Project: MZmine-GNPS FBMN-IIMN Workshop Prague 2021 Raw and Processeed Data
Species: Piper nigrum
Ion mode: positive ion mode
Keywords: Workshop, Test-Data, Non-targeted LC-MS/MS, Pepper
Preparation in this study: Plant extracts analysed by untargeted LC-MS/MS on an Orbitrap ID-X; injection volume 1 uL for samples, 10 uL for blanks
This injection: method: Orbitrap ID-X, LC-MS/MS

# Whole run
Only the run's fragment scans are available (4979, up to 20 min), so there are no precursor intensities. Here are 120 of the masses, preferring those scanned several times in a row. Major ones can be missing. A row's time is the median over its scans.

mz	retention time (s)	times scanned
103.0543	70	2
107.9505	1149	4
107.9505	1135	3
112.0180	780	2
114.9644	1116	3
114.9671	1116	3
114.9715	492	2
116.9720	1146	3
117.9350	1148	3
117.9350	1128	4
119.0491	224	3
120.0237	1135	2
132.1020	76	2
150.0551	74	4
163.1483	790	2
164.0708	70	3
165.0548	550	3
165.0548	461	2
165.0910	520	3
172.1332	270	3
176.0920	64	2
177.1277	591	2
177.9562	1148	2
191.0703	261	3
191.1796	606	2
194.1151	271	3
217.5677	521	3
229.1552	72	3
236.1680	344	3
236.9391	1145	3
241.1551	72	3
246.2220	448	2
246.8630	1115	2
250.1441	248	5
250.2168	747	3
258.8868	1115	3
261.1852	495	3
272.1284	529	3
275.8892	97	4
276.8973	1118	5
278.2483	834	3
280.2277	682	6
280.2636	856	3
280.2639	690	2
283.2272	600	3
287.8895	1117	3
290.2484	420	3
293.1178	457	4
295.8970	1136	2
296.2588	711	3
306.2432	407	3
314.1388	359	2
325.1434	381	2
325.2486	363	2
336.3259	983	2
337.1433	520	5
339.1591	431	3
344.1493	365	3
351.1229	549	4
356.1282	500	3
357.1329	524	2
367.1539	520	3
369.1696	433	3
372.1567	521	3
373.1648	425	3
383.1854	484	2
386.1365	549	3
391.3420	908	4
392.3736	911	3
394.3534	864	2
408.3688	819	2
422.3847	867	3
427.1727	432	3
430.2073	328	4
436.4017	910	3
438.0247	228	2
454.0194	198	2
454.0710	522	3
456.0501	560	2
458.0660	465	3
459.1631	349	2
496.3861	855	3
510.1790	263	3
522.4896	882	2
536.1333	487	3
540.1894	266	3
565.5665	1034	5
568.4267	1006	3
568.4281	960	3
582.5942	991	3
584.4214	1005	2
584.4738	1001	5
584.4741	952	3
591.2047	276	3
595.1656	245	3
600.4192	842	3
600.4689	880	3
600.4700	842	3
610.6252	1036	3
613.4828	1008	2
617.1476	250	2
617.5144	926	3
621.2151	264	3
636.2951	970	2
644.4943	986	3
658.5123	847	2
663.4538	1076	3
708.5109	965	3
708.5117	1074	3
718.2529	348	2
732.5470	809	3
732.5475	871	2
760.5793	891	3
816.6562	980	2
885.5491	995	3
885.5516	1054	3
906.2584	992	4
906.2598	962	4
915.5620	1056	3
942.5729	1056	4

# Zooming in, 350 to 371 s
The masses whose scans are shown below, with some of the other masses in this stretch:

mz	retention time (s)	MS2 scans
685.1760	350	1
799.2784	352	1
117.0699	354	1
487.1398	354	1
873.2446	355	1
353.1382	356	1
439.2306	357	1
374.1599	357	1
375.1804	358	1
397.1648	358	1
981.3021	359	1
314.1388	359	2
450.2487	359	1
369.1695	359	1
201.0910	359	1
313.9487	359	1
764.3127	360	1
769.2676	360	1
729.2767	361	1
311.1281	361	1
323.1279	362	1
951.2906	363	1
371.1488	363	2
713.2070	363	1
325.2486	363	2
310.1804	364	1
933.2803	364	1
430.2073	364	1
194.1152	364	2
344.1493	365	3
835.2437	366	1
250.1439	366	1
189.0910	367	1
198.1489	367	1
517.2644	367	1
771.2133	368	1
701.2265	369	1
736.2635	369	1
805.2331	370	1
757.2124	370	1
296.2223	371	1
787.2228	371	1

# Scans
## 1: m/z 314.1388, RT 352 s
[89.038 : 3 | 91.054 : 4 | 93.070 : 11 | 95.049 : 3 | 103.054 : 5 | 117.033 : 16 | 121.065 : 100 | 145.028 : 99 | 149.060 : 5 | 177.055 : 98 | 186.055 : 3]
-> C18H19NO4, seen as [M+H]+. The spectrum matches feruloyltyramine, c1(OC)cc(C=CC(O)=NCCc2ccc(O)cc2)ccc1O (MSI level 2). Regioisomers cannot be ruled out by MS2.
Peak assignments: 89.038 C7H5+; 91.054 C7H7+ benzyl/tropylium; 93.070 C7H9+; 95.049 C6H7O+; 103.054 C8H7+; 117.033 C8H5O+; 121.065 C8H9O+; 145.028 C9H5O2+; 149.060 C9H9O2+; 177.055 C10H9O3+

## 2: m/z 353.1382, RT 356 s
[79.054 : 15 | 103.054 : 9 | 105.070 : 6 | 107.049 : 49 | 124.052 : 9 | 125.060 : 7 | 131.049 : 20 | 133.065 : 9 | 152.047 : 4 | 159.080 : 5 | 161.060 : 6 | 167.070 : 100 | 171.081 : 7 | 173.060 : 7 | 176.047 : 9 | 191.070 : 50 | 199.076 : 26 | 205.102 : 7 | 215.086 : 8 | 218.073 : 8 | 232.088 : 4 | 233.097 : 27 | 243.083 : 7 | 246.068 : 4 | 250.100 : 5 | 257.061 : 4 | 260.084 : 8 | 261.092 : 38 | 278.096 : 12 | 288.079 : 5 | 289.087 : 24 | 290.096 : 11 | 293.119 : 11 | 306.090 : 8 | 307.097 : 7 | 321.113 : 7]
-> Composition C21H21O5+; not identified further. Confidence 0.93.
Peak assignments: 79.054 C6H7+; 103.054 C8H7+; 105.070 C8H9+; 107.049 C7H7O+; 125.060 C7H9O2+; 131.049 C9H7O+; 133.065 C9H9O+; 159.080 C11H11O+; 161.060 C10H9O2+; 167.070 C9H11O3+; 171.081 C12H11O+; 173.060 C11H9O2+; 191.070 C11H11O3+; 199.076 C13H11O2+

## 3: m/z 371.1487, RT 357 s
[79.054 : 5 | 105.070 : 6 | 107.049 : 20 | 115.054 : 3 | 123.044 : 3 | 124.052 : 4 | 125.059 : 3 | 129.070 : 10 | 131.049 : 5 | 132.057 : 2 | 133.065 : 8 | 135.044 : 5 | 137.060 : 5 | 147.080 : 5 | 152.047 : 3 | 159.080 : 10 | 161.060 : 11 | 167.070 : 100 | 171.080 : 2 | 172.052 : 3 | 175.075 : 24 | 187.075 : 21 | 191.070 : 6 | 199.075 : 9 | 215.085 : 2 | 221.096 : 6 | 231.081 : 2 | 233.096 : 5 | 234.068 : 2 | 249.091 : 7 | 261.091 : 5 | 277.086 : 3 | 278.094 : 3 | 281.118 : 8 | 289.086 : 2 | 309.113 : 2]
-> Ion formula probably C21H23O6+. Confidence 0.88.
Peak assignments: 79.054 C6H7+; 105.070 C8H9+; 107.049 C7H7O+; 129.070 C10H9+; 131.049 C9H7O+; 133.065 C9H9O+; 135.044 C8H7O2+; 137.060 C8H9O2+; 147.080 C10H11O+; 159.080 C11H11O+; 161.060 C10H9O2+; 167.070 C9H11O3+; 175.075 C11H11O2+; 187.075 C12H11O2+; 191.070 C11H11O3+; 199.075 C13H11O2+; 221.096 C16H13O+; 261.091 C18H13O2+
Candidates for C21H24O7 [M+H-H2O]+, with the chance of each: 0.20 Simulanol, COc1cc(C2Oc3c(OC)cc(C=CCO)cc3C2CO)cc(OC)c1O; 0.80 none of these

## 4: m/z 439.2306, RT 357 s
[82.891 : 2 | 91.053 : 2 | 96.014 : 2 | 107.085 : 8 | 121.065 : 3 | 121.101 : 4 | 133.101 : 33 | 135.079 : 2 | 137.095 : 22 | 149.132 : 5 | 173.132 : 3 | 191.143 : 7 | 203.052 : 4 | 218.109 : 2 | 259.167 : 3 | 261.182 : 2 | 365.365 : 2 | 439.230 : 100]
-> C21H36NaO8+; most likely C21H36O8 as [M+Na]+. No structure assigned. Confidence 0.93.
Peak assignments: 107.085 C8H11+; 121.065 C8H9O+; 121.101 C9H13+; 133.101 C10H13+; 135.079 C9H11O+; 137.095 C9H13O+; 149.132 C11H17+; 173.132 C13H17+; 191.143 C13H19O+; 203.052 C6H12NaO6+; 259.167 C15H24NaO2+; 261.182 C15H26NaO2+; 439.230 precursor

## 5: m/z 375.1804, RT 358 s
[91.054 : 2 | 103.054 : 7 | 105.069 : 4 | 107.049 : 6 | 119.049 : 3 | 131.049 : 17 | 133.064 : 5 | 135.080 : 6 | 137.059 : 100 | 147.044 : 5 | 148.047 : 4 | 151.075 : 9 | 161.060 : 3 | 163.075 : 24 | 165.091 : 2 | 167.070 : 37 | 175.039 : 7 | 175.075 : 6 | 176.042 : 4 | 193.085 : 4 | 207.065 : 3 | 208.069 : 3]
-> Composition C21H27O6+; not identified further. Confidence 1.00.
Peak assignments: 103.054 C8H7+; 107.049 C7H7O+; 131.049 C9H7O+; 133.064 C9H9O+; 135.080 C9H11O+; 137.059 C8H9O2+; 147.044 C9H7O2+; 151.075 C9H11O2+; 163.075 C10H11O2+; 167.070 C9H11O3+; 175.039 C10H7O3+; 175.075 C11H11O2+
Candidates, with the chance of each: 0.18 COc1cc(CC(CO)C(CO)Cc2cc(OC)c(O)c(OC)c2)ccc1O as [M+H-H2O]+; 0.04 COc1cc(CC2COCC2Cc2cc(OC)c(O)c(OC)c2)ccc1O as [M+H]+ (in silico); 0.78 none of these

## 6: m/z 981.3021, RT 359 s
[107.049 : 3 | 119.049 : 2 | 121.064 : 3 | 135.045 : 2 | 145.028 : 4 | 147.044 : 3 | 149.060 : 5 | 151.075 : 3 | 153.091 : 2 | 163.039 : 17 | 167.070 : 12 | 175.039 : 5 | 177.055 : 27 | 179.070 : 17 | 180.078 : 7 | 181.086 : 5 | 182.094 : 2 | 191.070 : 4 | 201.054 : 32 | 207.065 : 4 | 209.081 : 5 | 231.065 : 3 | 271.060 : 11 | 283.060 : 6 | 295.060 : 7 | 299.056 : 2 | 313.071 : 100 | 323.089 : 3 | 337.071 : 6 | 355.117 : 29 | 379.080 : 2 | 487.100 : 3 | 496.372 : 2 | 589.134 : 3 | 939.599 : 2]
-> Ion formula probably C48H53O22+. Confidence 0.69.
Peak assignments: 149.060 C9H9O2+; 163.039 C9H7O3+; 167.070 C9H11O3+; 175.039 C10H7O3+; 177.055 C10H9O3+; 179.070 C10H11O3+; 181.086 C10H13O3+; 191.070 C11H11O3+; 201.054 C12H9O3+; 271.060 C15H11O5+; 283.060 C16H11O5+; 295.060 C17H11O5+; 313.071 C17H13O6+; 337.071 C19H13O6+; 355.117 C20H19O6+

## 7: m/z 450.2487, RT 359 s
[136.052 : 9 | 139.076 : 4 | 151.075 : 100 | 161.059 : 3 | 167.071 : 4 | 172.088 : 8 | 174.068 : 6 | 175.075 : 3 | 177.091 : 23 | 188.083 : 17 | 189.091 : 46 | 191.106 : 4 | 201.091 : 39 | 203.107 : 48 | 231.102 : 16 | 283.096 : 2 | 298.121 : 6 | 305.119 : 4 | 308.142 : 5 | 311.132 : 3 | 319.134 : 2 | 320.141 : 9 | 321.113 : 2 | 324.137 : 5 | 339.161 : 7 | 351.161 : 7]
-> C24H36NO7+; most likely C24H32O7 as [M+NH4]+. No structure assigned. Confidence 0.99.
Peak assignments: 139.076 C8H11O2+; 151.075 C9H11O2+; 177.091 C11H13O2+; 188.083 C12H12O2+•; 189.091 C12H13O2+; 191.106 C12H15O2+; 201.091 C13H13O2+; 203.107 C13H15O2+
Candidates for C24H32O7 [M+NH4]+, with the chance of each: 0.07 CCOC(c1ccc(OC)c(OC)c1)C1COC(c2ccc(OC)c(OC)c2)C1CO (in silico); 0.06 2,5-bis(3,4-dimethoxyphenyl)-3,4-bis(methoxymethyl)oxolane, COCC1C(c2ccc(OC)c(OC)c2)OC(c2ccc(OC)c(OC)c2)C1COC; 0.03 COCC1C(c2ccc(OC)c(OC)c2)c2cc(OC)c(OC)cc2CC1(O)COC; 0.84 none of these

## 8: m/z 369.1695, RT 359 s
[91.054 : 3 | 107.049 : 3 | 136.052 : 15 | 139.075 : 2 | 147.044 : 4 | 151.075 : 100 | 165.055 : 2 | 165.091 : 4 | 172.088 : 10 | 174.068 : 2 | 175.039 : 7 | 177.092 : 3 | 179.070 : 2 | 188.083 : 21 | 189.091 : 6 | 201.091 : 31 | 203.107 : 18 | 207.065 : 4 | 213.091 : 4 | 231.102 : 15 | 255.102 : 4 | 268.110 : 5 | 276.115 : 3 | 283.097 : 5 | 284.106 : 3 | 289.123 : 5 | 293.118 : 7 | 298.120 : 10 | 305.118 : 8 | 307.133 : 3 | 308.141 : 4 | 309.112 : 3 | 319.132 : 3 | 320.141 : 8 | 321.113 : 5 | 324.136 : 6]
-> Composition C22H25O5+; not identified further. Confidence 1.00.
Peak assignments: 136.052 C8H8O2+•; 151.075 C9H11O2+; 165.091 C10H13O2+; 175.039 C10H7O3+; 188.083 C12H12O2+•; 189.091 C12H13O2+; 201.091 C13H13O2+; 203.107 C13H15O2+; 207.065 C11H11O4+; 255.102 C16H15O3+; 298.120 C18H18O4+•

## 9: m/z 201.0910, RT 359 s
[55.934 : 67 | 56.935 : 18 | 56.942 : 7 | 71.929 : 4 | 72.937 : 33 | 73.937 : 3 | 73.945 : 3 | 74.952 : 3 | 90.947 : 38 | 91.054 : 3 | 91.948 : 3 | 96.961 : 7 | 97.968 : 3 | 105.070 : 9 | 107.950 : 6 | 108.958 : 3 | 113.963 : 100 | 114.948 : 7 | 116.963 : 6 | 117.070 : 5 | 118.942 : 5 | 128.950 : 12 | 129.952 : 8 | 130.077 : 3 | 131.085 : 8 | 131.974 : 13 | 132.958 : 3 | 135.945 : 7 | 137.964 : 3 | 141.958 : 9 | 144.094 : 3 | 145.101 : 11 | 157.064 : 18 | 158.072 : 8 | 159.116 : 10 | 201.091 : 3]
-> Ion formula probably C13H13O2+. This ion alone may not settle the call. Much of the strong signal is not assigned to this ion.

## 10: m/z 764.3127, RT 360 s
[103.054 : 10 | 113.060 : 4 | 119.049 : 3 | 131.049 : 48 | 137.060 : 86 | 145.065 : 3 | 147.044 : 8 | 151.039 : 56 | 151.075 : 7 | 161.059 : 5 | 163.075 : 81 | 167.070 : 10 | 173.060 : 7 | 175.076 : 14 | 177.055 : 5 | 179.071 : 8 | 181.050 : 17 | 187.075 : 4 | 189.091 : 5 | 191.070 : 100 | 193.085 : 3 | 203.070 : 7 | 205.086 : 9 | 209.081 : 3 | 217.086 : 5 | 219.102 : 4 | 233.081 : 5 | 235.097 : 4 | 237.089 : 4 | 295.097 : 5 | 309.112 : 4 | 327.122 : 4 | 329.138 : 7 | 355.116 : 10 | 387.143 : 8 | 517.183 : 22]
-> C37H50NO16+; most likely C37H46O16 as [M+NH4]+. No structure assigned. Confidence 0.98.
Peak assignments: 103.054 C8H7+; 131.049 C9H7O+; 137.060 C8H9O2+; 147.044 C9H7O2+; 151.039 C8H7O3+; 151.075 C9H11O2+; 161.059 C10H9O2+; 163.075 C10H11O2+; 167.070 C9H11O3+; 173.060 C11H9O2+; 175.076 C11H11O2+; 177.055 C10H9O3+; 179.071 C10H11O3+; 181.050 C9H9O4+; 189.091 C12H13O2+; 191.070 C11H11O3+; 203.070 C12H11O3+; 205.086 C12H13O3+; 217.086 C13H13O3+; 233.081 C13H13O4+; 329.138 C19H21O5+; 355.116 C20H19O6+; 387.143 C21H23O7+

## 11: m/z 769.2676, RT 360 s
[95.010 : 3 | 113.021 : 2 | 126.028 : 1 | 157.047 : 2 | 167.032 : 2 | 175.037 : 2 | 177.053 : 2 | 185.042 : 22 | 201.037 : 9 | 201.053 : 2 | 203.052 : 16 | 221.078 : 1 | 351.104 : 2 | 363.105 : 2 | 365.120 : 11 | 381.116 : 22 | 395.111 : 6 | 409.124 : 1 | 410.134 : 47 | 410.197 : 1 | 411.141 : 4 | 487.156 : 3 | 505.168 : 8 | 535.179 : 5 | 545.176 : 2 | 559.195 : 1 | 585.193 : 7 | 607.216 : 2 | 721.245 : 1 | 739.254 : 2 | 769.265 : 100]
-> Appears at about the same time as scan 10, and together they fit one molecule, C37H46O16, as [M+NH4]+ there and [M+Na]+ here. So this ion is probably C37H46NaO16+.
Peak assignments: 95.010 C3H4NaO2+; 113.021 C3H6NaO3+; 157.047 C5H10NaO4+; 185.042 C6H10NaO5+; 201.037 C6H10NaO6+; 203.052 C6H12NaO6+; 351.104 C15H20NaO8+; 363.105 C16H20NaO8+; 365.120 C16H22NaO8+; 395.111 C22H19O7+; 487.156 C23H28NaO10+; 535.179 C26H31O12+; 545.176 C29H30NaO9+; 607.216 C33H35O11+; 739.254 C36H44NaO15+ (CH2O lost); 769.265 precursor

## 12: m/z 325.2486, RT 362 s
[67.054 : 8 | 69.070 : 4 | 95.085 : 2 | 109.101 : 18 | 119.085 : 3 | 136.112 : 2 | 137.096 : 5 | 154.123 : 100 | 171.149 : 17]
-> C18H33N2O3+; most likely C18H32N2O3 as [M+H]+. No structure assigned. Confidence 0.86.
Peak assignments: 67.054 C5H7+; 109.101 C8H13+; 137.096 C9H13O+; 154.123 C9H16NO+; 171.149 C9H19N2O+

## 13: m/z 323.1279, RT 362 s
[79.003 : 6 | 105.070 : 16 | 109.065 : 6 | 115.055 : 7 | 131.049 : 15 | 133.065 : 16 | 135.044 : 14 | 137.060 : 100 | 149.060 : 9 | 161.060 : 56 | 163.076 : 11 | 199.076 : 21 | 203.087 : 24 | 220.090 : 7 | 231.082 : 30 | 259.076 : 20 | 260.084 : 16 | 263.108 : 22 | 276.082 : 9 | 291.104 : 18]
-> Small ions: 109.065 C7H9O+, 105.070 C8H9+.

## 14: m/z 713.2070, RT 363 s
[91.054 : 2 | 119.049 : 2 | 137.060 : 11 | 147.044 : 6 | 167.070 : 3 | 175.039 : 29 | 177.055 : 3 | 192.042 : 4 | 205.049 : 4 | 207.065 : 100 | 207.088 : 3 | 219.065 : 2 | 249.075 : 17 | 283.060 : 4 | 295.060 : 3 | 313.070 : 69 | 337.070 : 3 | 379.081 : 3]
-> Formula candidates: C35H37O16+ 0.81. If right, neutral C35H36O16, [M+H]+. Under C35H37O16+: assigned product ions: 313.070 C17H13O6+, 249.075 C13H13O5+, 207.065 C11H11O4+, 175.039 C10H7O3+, 147.044 C9H7O2+, 137.060 C8H9O2+.

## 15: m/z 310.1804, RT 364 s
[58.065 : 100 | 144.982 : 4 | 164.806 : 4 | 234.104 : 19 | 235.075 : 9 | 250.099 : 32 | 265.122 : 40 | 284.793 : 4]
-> Composition C20H24NO2+; not identified further. Confidence 1.00.
Peak assignments: 58.065 C3H8N+; 234.104 C17H14O+•; 250.099 C17H14O2+•; 265.122 C18H17O2+ (C2H7N lost)

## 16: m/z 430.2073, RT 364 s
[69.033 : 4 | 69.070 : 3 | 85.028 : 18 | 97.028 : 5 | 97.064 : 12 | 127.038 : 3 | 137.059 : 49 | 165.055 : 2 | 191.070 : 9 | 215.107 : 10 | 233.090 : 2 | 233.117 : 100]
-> C20H32NO9+; most likely C20H28O9 as [M+NH4]+. No structure assigned. Confidence 0.97.
Peak assignments: 85.028 C4H5O2+; 97.028 C5H5O2+; 97.064 C6H9O+; 137.059 C8H9O2+; 191.070 C11H11O3+; 215.107 C14H15O2+; 233.117 C14H17O3+

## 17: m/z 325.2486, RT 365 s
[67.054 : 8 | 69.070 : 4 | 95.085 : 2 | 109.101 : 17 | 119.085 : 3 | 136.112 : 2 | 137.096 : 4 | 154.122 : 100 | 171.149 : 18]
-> C18H33N2O3+; most likely C18H32N2O3 as [M+H]+. No structure assigned. Confidence 0.86.
Peak assignments: 67.054 C5H7+; 109.101 C8H13+; 137.096 C9H13O+; 154.122 C9H16NO+; 171.149 C9H19N2O+

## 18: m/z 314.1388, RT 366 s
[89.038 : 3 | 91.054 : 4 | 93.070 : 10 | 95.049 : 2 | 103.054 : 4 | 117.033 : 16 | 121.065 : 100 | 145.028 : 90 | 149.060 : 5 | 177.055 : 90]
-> Putatively feruloyltyramine (C18H19NO4, [M+H]+): COc1cc(C=CC(O)=NCCc2ccc(O)cc2)ccc1O A positional isomer or stereoisomer could give the same spectrum.
Peak assignments: 89.038 C7H5+; 91.054 C7H7+ benzyl/tropylium; 93.070 C7H9+; 95.049 C6H7O+; 103.054 C8H7+; 117.033 C8H5O+; 121.065 C8H9O+; 145.028 C9H5O2+; 149.060 C9H9O2+; 177.055 C10H9O3+

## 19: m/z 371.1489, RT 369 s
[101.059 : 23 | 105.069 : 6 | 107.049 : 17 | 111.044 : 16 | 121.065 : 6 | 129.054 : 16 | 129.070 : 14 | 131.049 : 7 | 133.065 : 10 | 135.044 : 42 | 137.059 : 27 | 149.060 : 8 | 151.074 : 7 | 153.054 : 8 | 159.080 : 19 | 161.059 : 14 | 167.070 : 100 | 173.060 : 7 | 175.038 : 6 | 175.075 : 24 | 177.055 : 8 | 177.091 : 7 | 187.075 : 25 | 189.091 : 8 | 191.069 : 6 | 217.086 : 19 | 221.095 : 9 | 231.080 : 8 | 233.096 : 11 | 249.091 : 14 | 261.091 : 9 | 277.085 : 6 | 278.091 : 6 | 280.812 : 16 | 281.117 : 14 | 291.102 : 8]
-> Ion formula probably C21H23O6+. Confidence 0.78.
Peak assignments: 101.059 C5H9O2+; 105.069 C8H9+; 107.049 C7H7O+; 111.044 C6H7O2+; 121.065 C8H9O+; 129.054 C6H9O3+; 129.070 C10H9+; 131.049 C9H7O+; 133.065 C9H9O+; 135.044 C8H7O2+; 137.059 C8H9O2+; 149.060 C9H9O2+; 151.074 C9H11O2+; 153.054 C8H9O3+; 159.080 C11H11O+; 161.059 C10H9O2+; 167.070 C9H11O3+; 173.060 C11H9O2+; 175.038 C10H7O3+; 175.075 C11H11O2+; 177.091 C11H13O2+; 187.075 C12H11O2+; 189.091 C12H13O2+; 191.069 C11H11O3+; 217.086 C13H13O3+; 221.095 C16H13O+; 233.096 C17H13O+; 261.091 C18H13O2+; 277.085 C18H13O3+; 281.117 C18H17O3+ (C3H6O3 lost)

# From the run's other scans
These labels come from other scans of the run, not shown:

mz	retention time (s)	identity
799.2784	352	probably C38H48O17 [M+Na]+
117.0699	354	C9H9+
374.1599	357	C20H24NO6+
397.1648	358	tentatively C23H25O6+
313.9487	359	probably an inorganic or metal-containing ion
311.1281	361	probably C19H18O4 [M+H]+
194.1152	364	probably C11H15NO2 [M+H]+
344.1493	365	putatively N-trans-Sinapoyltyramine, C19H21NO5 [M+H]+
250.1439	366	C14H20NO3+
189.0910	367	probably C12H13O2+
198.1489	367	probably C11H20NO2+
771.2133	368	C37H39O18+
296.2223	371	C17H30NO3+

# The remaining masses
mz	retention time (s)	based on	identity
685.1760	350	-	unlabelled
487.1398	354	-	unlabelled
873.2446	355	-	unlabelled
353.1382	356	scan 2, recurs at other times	C21H21O5+ (perhaps background, or a peak's tail)
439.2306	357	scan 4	probably C21H36O8 [M+Na]+
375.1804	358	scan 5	C21H27O6+
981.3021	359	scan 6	tentatively C48H53O22+
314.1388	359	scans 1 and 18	putatively feruloyltyramine, C18H19NO4 [M+H]+
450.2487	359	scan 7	probably C24H32O7 [M+NH4]+
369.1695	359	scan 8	C22H25O5+
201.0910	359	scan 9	tentatively C13H13O2+ (the spectrum may be mixed)
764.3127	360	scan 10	probably C37H46O16 [M+NH4]+
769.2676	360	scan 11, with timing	probably [M+Na]+ of the molecule that gives 764.3127 (C37H46O16)
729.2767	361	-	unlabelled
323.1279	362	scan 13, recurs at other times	unlabelled (perhaps background, or a peak's tail)
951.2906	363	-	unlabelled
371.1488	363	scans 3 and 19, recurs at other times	tentatively C21H23O6+ (perhaps background, or a peak's tail)
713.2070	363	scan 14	unlabelled
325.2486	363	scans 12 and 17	probably C18H32N2O3 [M+H]+
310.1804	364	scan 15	C20H24NO2+
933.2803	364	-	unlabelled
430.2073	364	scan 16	probably C20H28O9 [M+NH4]+
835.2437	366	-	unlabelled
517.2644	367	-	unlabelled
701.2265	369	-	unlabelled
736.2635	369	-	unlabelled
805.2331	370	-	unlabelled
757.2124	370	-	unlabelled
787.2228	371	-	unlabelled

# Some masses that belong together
- At 360 s, 2 masses probably come from one molecule, C37H46O16: 764.3127 [M+NH4]+ and 769.2676 [M+Na]+.